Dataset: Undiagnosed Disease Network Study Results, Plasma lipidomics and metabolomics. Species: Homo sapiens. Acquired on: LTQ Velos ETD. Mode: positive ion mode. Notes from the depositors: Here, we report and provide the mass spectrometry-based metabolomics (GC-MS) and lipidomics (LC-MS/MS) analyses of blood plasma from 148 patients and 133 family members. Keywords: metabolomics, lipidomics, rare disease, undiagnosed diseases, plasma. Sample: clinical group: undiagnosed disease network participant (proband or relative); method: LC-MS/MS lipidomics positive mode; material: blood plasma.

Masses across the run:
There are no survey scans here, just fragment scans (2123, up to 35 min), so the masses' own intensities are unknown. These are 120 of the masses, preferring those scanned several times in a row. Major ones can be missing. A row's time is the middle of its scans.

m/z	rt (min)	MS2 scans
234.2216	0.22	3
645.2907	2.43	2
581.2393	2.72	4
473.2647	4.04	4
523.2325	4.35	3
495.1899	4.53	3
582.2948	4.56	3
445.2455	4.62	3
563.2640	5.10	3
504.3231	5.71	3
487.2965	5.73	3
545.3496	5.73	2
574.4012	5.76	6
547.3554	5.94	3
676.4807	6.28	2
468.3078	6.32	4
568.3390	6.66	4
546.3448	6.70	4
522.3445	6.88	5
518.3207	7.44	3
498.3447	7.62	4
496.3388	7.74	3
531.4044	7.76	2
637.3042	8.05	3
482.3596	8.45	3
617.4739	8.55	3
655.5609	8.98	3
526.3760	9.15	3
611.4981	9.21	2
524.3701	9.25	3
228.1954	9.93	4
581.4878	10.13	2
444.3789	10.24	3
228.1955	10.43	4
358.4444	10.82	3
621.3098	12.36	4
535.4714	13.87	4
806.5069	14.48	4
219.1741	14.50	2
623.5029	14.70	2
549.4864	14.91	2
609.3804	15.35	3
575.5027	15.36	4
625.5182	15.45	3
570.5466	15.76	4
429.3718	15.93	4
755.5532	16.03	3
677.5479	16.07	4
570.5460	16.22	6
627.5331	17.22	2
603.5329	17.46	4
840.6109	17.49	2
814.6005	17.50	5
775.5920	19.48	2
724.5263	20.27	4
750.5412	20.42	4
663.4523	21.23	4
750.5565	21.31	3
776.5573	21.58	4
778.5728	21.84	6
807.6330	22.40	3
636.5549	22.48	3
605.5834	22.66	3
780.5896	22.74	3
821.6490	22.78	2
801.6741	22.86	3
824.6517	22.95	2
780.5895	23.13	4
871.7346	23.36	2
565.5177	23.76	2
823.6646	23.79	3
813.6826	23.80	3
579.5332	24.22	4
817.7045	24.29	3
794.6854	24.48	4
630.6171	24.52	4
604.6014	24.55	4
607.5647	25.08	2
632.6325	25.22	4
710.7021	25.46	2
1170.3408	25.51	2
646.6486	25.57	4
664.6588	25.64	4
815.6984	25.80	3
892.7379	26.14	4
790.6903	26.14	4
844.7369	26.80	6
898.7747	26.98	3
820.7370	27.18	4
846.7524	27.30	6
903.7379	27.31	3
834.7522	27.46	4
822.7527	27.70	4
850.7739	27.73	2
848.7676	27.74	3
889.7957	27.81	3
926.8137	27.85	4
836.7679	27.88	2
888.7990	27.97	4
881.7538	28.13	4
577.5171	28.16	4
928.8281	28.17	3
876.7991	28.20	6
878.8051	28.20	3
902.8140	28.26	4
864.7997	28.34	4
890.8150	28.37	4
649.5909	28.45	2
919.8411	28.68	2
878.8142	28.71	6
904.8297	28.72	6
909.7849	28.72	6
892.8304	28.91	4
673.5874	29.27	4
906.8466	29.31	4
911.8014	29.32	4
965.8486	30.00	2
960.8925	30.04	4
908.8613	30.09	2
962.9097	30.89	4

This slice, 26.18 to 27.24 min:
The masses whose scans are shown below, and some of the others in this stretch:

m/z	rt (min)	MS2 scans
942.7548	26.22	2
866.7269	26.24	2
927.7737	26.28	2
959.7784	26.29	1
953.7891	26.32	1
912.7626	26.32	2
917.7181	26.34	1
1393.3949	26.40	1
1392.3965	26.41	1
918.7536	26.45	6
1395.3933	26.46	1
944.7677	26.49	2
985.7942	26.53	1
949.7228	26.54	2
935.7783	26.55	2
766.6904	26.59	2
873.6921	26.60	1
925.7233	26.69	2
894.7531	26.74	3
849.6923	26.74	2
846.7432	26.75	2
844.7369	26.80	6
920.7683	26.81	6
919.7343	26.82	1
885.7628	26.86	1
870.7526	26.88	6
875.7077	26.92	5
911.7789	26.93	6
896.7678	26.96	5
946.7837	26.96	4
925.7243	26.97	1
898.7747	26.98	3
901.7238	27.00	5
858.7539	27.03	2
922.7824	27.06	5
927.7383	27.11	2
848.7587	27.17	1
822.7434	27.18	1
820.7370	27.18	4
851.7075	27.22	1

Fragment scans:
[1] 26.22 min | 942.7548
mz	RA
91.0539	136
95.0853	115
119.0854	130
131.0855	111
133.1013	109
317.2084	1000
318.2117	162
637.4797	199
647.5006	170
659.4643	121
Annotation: The ion is C61H100NO6+.

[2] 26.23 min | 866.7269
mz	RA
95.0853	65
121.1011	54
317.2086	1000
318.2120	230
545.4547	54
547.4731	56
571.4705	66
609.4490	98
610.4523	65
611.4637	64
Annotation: By mass alone: 121.1011 C9H13+, 95.0853 C7H11+. No confident formula. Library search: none.

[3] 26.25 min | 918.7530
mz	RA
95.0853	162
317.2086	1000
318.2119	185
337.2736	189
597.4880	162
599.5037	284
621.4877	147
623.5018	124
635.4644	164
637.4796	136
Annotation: [M+NH4]+ of TG 56:9, C59H96O6 (rule-based lipid annotation).
Peaks:
m/z 95.0853 C7H11+
m/z 337.2736 C21H37O3+
m/z 597.4880 C39H65O4+
m/z 599.5037 C39H67O4+
m/z 621.4877 C41H65O4+
m/z 623.5018 C41H67O4+
m/z 635.4644 C41H63O5+

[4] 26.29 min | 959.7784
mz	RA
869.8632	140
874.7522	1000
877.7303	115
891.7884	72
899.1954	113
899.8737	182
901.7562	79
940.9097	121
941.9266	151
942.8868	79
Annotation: The ion is C61H103N2O6+. This ion alone may not settle the call. Confidence 0.94.
Peaks:
m/z 874.7522 C57H98N2O4+•

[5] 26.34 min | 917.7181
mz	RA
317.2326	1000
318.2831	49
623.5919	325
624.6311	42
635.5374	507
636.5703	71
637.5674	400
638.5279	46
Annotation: Best ion formula, uncertain: C57H98NaO7+.
Peaks:
m/z 317.2326 C17H33O5+

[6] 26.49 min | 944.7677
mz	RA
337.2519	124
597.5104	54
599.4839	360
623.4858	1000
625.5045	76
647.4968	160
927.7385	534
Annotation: The ion is C61H102NO6+.

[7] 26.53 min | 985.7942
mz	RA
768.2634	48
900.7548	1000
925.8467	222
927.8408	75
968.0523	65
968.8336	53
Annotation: Best ion formula, uncertain: C63H105N2O6+. This ion alone may not settle the call. Confidence 0.58.
Peaks:
m/z 900.7548 C60H100O5+•

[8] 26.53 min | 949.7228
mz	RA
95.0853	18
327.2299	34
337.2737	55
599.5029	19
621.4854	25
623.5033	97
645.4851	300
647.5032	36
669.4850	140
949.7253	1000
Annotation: Best ion formula, uncertain: C61H98NaO6+.
Peaks:
m/z 95.0853 C7H11+
m/z 327.2299 C20H32NaO2+
m/z 337.2737 C21H37O3+
m/z 623.5033 C41H67O4+
m/z 647.5032 C43H67O4+
m/z 949.7253 precursor

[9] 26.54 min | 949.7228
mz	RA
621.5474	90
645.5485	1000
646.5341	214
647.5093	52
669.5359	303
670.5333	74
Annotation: The ion is C61H98NaO6+. A better scan would help confirm this.

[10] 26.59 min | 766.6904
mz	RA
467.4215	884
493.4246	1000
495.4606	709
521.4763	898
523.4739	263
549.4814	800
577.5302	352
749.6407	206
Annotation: C47H92NO6+; most likely C47H88O6 as [M+NH4]+. No structure assigned.

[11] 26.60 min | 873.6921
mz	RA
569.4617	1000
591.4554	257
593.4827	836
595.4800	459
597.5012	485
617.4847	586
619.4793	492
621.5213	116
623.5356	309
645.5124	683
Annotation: Best ion formula, uncertain: C55H94NaO6+. A better scan would help confirm this.

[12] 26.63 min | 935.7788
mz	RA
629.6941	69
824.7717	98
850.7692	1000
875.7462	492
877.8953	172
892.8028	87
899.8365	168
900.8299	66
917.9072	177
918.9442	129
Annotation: Best ion formula, uncertain: C59H103N2O6+. This ion alone may not settle the call.

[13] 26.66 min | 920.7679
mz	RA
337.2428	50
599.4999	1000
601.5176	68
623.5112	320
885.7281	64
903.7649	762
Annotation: Best ion formula, uncertain: C59H102NO6+. Confidence 0.86. Likely class: Glycerolipids.
Peaks:
m/z 601.5176 C39H69O4+
m/z 623.5112 C37H69NO6+•
m/z 903.7649 C59H101NO5+•

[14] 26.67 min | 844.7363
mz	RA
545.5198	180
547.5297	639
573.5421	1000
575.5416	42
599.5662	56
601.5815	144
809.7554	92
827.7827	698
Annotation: The ion is C53H98NO6+. A better scan would help confirm this.

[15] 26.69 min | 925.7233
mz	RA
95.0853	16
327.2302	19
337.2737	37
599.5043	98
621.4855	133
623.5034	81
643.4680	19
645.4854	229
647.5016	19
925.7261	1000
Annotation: C59H98NaO6+; most likely C59H98O6 as [M+Na]+. No structure assigned. Confidence 0.95. Likely class: Glycerolipids.
Peaks:
m/z 95.0853 C7H11+
m/z 327.2302 C20H32NaO2+
m/z 337.2737 C21H37O3+
m/z 599.5043 C39H67O4+
m/z 623.5034 C41H67O4+
m/z 643.4680 C41H64NaO4+
m/z 925.7261 precursor

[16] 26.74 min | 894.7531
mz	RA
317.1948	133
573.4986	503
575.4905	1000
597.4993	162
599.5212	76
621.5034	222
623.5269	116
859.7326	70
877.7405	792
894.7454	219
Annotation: Best ion formula, uncertain: C57H100NO6+.

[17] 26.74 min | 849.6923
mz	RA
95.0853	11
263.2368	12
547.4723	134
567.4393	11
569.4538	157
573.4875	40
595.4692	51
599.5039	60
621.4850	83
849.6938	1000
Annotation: Best ion formula, uncertain: C53H94NaO6+.
Peaks:
m/z 95.0853 C7H11+
m/z 263.2368 C18H31O+
m/z 547.4723 C35H63O4+
m/z 573.4875 C37H65O4+
m/z 595.4692 C37H64NaO4+
m/z 599.5039 C39H67O4+
m/z 621.4850 C39H66NaO4+
m/z 849.6938 precursor

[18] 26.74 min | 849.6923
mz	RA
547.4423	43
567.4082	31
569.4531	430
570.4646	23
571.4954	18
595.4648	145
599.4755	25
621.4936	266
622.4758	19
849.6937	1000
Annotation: Best ion formula, uncertain: C53H94NaO6+. This ion alone may not settle the call.

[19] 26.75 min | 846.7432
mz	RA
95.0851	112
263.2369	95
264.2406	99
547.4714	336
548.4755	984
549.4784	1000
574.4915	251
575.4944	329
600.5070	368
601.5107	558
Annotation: The ion is C53H98NO6+. What was isolated is the M+2 isotope of that ion.

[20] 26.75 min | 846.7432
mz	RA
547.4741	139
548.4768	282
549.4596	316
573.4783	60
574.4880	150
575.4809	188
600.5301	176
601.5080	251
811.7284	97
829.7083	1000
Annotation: Best ion formula, uncertain: C53H98NO6+. What was isolated is the M+2 isotope of that ion.

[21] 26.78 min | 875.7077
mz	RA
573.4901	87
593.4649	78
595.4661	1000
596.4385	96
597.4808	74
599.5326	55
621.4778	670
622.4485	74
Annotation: Best ion formula, uncertain: C55H96NaO6+. The call may need more than this one scan.

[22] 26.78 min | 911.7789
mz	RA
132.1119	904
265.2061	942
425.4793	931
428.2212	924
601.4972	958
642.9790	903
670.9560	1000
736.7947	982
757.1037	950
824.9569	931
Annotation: Best ion formula, uncertain: C57H103N2O6+. This ion alone may not settle the call.

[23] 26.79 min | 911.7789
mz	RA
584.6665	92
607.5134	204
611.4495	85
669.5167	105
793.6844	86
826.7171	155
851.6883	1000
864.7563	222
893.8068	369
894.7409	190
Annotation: The ion is C57H103N2O6+. This ion alone may not settle the call.

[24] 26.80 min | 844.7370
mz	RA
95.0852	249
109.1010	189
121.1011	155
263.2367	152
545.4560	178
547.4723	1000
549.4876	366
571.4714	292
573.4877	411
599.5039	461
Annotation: Lipid: TG 50:4 (C53H94O6, [M+NH4]+). Sum composition; the individual chains are not resolved.
Peaks:
m/z 95.0852 C7H11+
m/z 109.1010 C8H13+
m/z 121.1011 C9H13+
m/z 263.2367 C18H31O+
m/z 545.4560 C35H61O4+
m/z 547.4723 C35H63O4+
m/z 549.4876 C35H65O4+
m/z 571.4714 C37H63O4+
m/z 573.4877 C37H65O4+
m/z 599.5039 C39H67O4+

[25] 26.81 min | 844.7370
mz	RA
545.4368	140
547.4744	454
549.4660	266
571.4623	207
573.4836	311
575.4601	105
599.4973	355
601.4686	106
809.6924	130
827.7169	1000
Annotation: triacylglycerol; TG 50:4; C53H94O6; [M+NH4]+.
Peaks:
m/z 601.4686 C37H63NO5+•

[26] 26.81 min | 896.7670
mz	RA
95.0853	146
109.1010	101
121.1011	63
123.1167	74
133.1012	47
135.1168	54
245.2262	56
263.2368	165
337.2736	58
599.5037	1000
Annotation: Lipid: TG 54:6 (C57H98O6, [M+NH4]+). Only the total of carbons and double bonds is known.
Peaks:
m/z 95.0853 C7H11+
m/z 109.1010 C8H13+
m/z 121.1011 C9H13+
m/z 123.1167 C9H15+
m/z 133.1012 C10H13+
m/z 135.1168 C10H15+
m/z 245.2262 C18H29+
m/z 263.2368 C18H31O+
m/z 337.2736 C21H37O3+
m/z 599.5037 C39H67O4+

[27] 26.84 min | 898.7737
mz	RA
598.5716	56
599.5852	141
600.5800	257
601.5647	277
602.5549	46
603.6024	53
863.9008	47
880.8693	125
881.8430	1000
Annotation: The ion is C57H102NO6+. What was isolated is the M+2 isotope of that ion.

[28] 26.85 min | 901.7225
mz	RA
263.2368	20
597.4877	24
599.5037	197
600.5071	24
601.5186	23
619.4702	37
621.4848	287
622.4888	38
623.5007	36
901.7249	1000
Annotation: Elutes with scan 26, and together they fit one molecule, C57H98O6, as [M+NH4]+ there and [M+Na]+ here. That would make the ion C57H98NaO6+.
Peaks:
m/z 263.2368 C18H31O+
m/z 597.4877 C39H65O4+
m/z 599.5037 C39H67O4+
m/z 601.5186 C39H69O4+
m/z 621.4848 C39H66NaO4+
m/z 901.7249 precursor

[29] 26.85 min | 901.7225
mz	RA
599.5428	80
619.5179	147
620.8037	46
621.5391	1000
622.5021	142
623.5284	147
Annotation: Comes out with scan 26, and the two masses fit one molecule, C57H98O6, as [M+NH4]+ there and [M+Na]+ here. So this ion is probably C57H98NaO6+.

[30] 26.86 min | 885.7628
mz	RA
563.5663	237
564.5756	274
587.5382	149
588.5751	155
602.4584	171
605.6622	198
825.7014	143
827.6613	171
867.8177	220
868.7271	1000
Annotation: Best ion formula, uncertain: C55H101N2O6+. This ion alone may not settle the call.

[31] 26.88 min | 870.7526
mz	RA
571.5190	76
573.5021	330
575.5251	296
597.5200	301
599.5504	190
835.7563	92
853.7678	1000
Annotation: Best ion formula, uncertain: C55H100NO6+. Some main peaks are unassigned, so the spectrum may be mixed.

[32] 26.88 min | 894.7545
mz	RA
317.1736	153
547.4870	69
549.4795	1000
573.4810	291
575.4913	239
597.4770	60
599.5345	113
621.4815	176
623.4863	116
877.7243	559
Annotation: Best ion formula, uncertain: C57H100NO6+.

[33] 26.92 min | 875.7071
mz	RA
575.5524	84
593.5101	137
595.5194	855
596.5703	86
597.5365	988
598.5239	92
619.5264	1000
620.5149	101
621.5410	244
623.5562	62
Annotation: C55H96NaO6+; most likely C55H96O6 as [M+Na]+. No structure assigned. Confidence 0.91. Likely class: Glycerolipids. A better scan would help confirm this.
Peaks:
m/z 593.5101 C35H70NaO5+
m/z 619.5264 C37H72NaO5+
m/z 621.5410 C37H74NaO5+
m/z 623.5562 C37H76NaO5+

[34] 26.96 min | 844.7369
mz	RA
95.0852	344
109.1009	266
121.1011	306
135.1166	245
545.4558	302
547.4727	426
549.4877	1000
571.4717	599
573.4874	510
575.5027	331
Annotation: Level 3: TG 50:4 | C53H94O6 | [M+NH4]+.
Peaks:
m/z 95.0852 C7H11+
m/z 109.1009 C8H13+
m/z 121.1011 C9H13+
m/z 135.1166 C10H15+
m/z 545.4558 C35H61O4+
m/z 547.4727 C35H63O4+
m/z 549.4877 C35H65O4+
m/z 571.4717 C37H63O4+
m/z 573.4874 C37H65O4+
m/z 575.5027 C37H67O4+

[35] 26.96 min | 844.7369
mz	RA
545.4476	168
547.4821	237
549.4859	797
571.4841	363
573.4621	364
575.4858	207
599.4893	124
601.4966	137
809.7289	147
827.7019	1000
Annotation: The ion is C53H98NO6+. A better scan would help confirm this.

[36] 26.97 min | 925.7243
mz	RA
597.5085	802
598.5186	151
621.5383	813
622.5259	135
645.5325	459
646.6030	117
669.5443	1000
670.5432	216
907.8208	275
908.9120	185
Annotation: C59H98NaO6+; most likely C59H98O6 as [M+Na]+. No structure assigned. A better scan would help confirm this. Confidence 0.91.
Peaks:
m/z 597.5085 C36H69O6+

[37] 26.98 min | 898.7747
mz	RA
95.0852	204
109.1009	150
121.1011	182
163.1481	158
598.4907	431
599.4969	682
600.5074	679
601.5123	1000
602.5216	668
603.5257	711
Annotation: The ion is C57H102NO6+. What was isolated is the M+2 isotope of that ion.

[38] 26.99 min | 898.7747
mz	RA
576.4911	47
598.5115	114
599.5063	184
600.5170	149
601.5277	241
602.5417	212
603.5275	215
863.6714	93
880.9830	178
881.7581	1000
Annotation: The ion is C57H102NO6+. What was isolated is the M+2 isotope of that ion.

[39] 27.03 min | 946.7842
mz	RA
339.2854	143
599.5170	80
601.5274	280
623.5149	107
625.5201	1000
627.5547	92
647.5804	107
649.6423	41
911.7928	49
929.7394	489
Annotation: The ion is C61H104NO6+. Confidence 1.00. Likely class: Glycerolipids.
Peaks:
m/z 599.5170 C43H67O+
m/z 625.5201 C41H69O4+
m/z 627.5547 C38H75O6+

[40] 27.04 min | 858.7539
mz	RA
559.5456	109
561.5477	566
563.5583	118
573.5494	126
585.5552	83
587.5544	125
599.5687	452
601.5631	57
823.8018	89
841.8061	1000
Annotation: Best ion formula, uncertain: C54H100NO6+. A better scan would help confirm this.

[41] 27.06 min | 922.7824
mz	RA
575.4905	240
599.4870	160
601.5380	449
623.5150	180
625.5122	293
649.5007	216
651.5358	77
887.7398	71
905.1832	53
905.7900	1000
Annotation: Best ion formula, uncertain: C59H104NO6+.

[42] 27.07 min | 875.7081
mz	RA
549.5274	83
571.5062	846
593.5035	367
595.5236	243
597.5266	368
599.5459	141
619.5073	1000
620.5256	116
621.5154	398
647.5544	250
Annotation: The ion is C55H96NaO6+. A better scan would help confirm this.

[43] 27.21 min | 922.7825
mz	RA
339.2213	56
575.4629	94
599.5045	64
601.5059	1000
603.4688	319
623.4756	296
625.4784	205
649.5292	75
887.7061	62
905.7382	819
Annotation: Best ion formula, uncertain: C59H104NO6+.

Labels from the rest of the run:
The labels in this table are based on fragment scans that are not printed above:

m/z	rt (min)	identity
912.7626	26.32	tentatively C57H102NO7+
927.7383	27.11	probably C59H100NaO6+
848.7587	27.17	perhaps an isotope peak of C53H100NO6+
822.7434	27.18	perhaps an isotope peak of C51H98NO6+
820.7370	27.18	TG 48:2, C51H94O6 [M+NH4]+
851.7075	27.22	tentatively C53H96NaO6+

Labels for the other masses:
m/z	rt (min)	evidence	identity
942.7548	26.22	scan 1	probably C61H100NO6+
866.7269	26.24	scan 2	unknown
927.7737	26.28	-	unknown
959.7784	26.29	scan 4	probably C61H103N2O6+
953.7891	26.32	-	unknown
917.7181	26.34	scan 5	tentatively C57H98NaO7+
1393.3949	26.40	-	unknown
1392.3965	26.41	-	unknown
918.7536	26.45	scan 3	TG 56:9, C59H96O6 [M+NH4]+
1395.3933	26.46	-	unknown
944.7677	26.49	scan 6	probably C61H102NO6+
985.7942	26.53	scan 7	tentatively C63H105N2O6+
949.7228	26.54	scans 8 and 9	tentatively C61H98NaO6+
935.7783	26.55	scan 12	tentatively C59H103N2O6+
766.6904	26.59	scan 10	probably C47H88O6 [M+NH4]+
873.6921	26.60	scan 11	tentatively C55H94NaO6+
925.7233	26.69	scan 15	probably C59H98O6 [M+Na]+
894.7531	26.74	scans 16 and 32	tentatively C57H100NO6+
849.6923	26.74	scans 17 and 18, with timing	probably [M+Na]+ of the molecule that gives 844.7369 (TG 50:4)
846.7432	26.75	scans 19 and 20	perhaps an isotope peak of C53H98NO6+
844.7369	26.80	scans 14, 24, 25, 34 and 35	TG 50:4, C53H94O6 [M+NH4]+
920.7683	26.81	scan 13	tentatively C59H102NO6+
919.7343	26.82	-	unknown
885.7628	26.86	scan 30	tentatively C55H101N2O6+
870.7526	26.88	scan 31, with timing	probably [M+NH4]+ of the molecule that gives 875.7077 (C55H96O6)
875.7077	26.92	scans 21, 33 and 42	probably C55H96O6 [M+Na]+
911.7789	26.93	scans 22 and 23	tentatively C57H103N2O6+
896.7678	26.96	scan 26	TG 54:6, C57H98O6 [M+NH4]+
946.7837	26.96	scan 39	C61H104NO6+
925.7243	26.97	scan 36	probably C59H98O6 [M+Na]+
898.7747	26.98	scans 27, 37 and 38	perhaps an isotope peak of C57H102NO6+
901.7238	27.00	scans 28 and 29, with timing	probably [M+Na]+ of the molecule that gives 896.7678 (TG 54:6)
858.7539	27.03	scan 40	tentatively C54H100NO6+
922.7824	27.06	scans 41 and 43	tentatively C59H104NO6+

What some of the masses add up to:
- At 26.80 min, 2 masses probably come from one molecule, TG 50:4 (C53H94O6): 844.7369 [M+NH4]+ and 849.6923 [M+Na]+.
- At 26.92 min, 2 masses probably come from one molecule, C55H96O6: 875.7077 [M+Na]+ and 870.7526 [M+NH4]+.
- At 26.96 min, 2 masses probably come from one molecule, TG 54:6 (C57H98O6): 896.7678 [M+NH4]+ and 901.7238 [M+Na]+.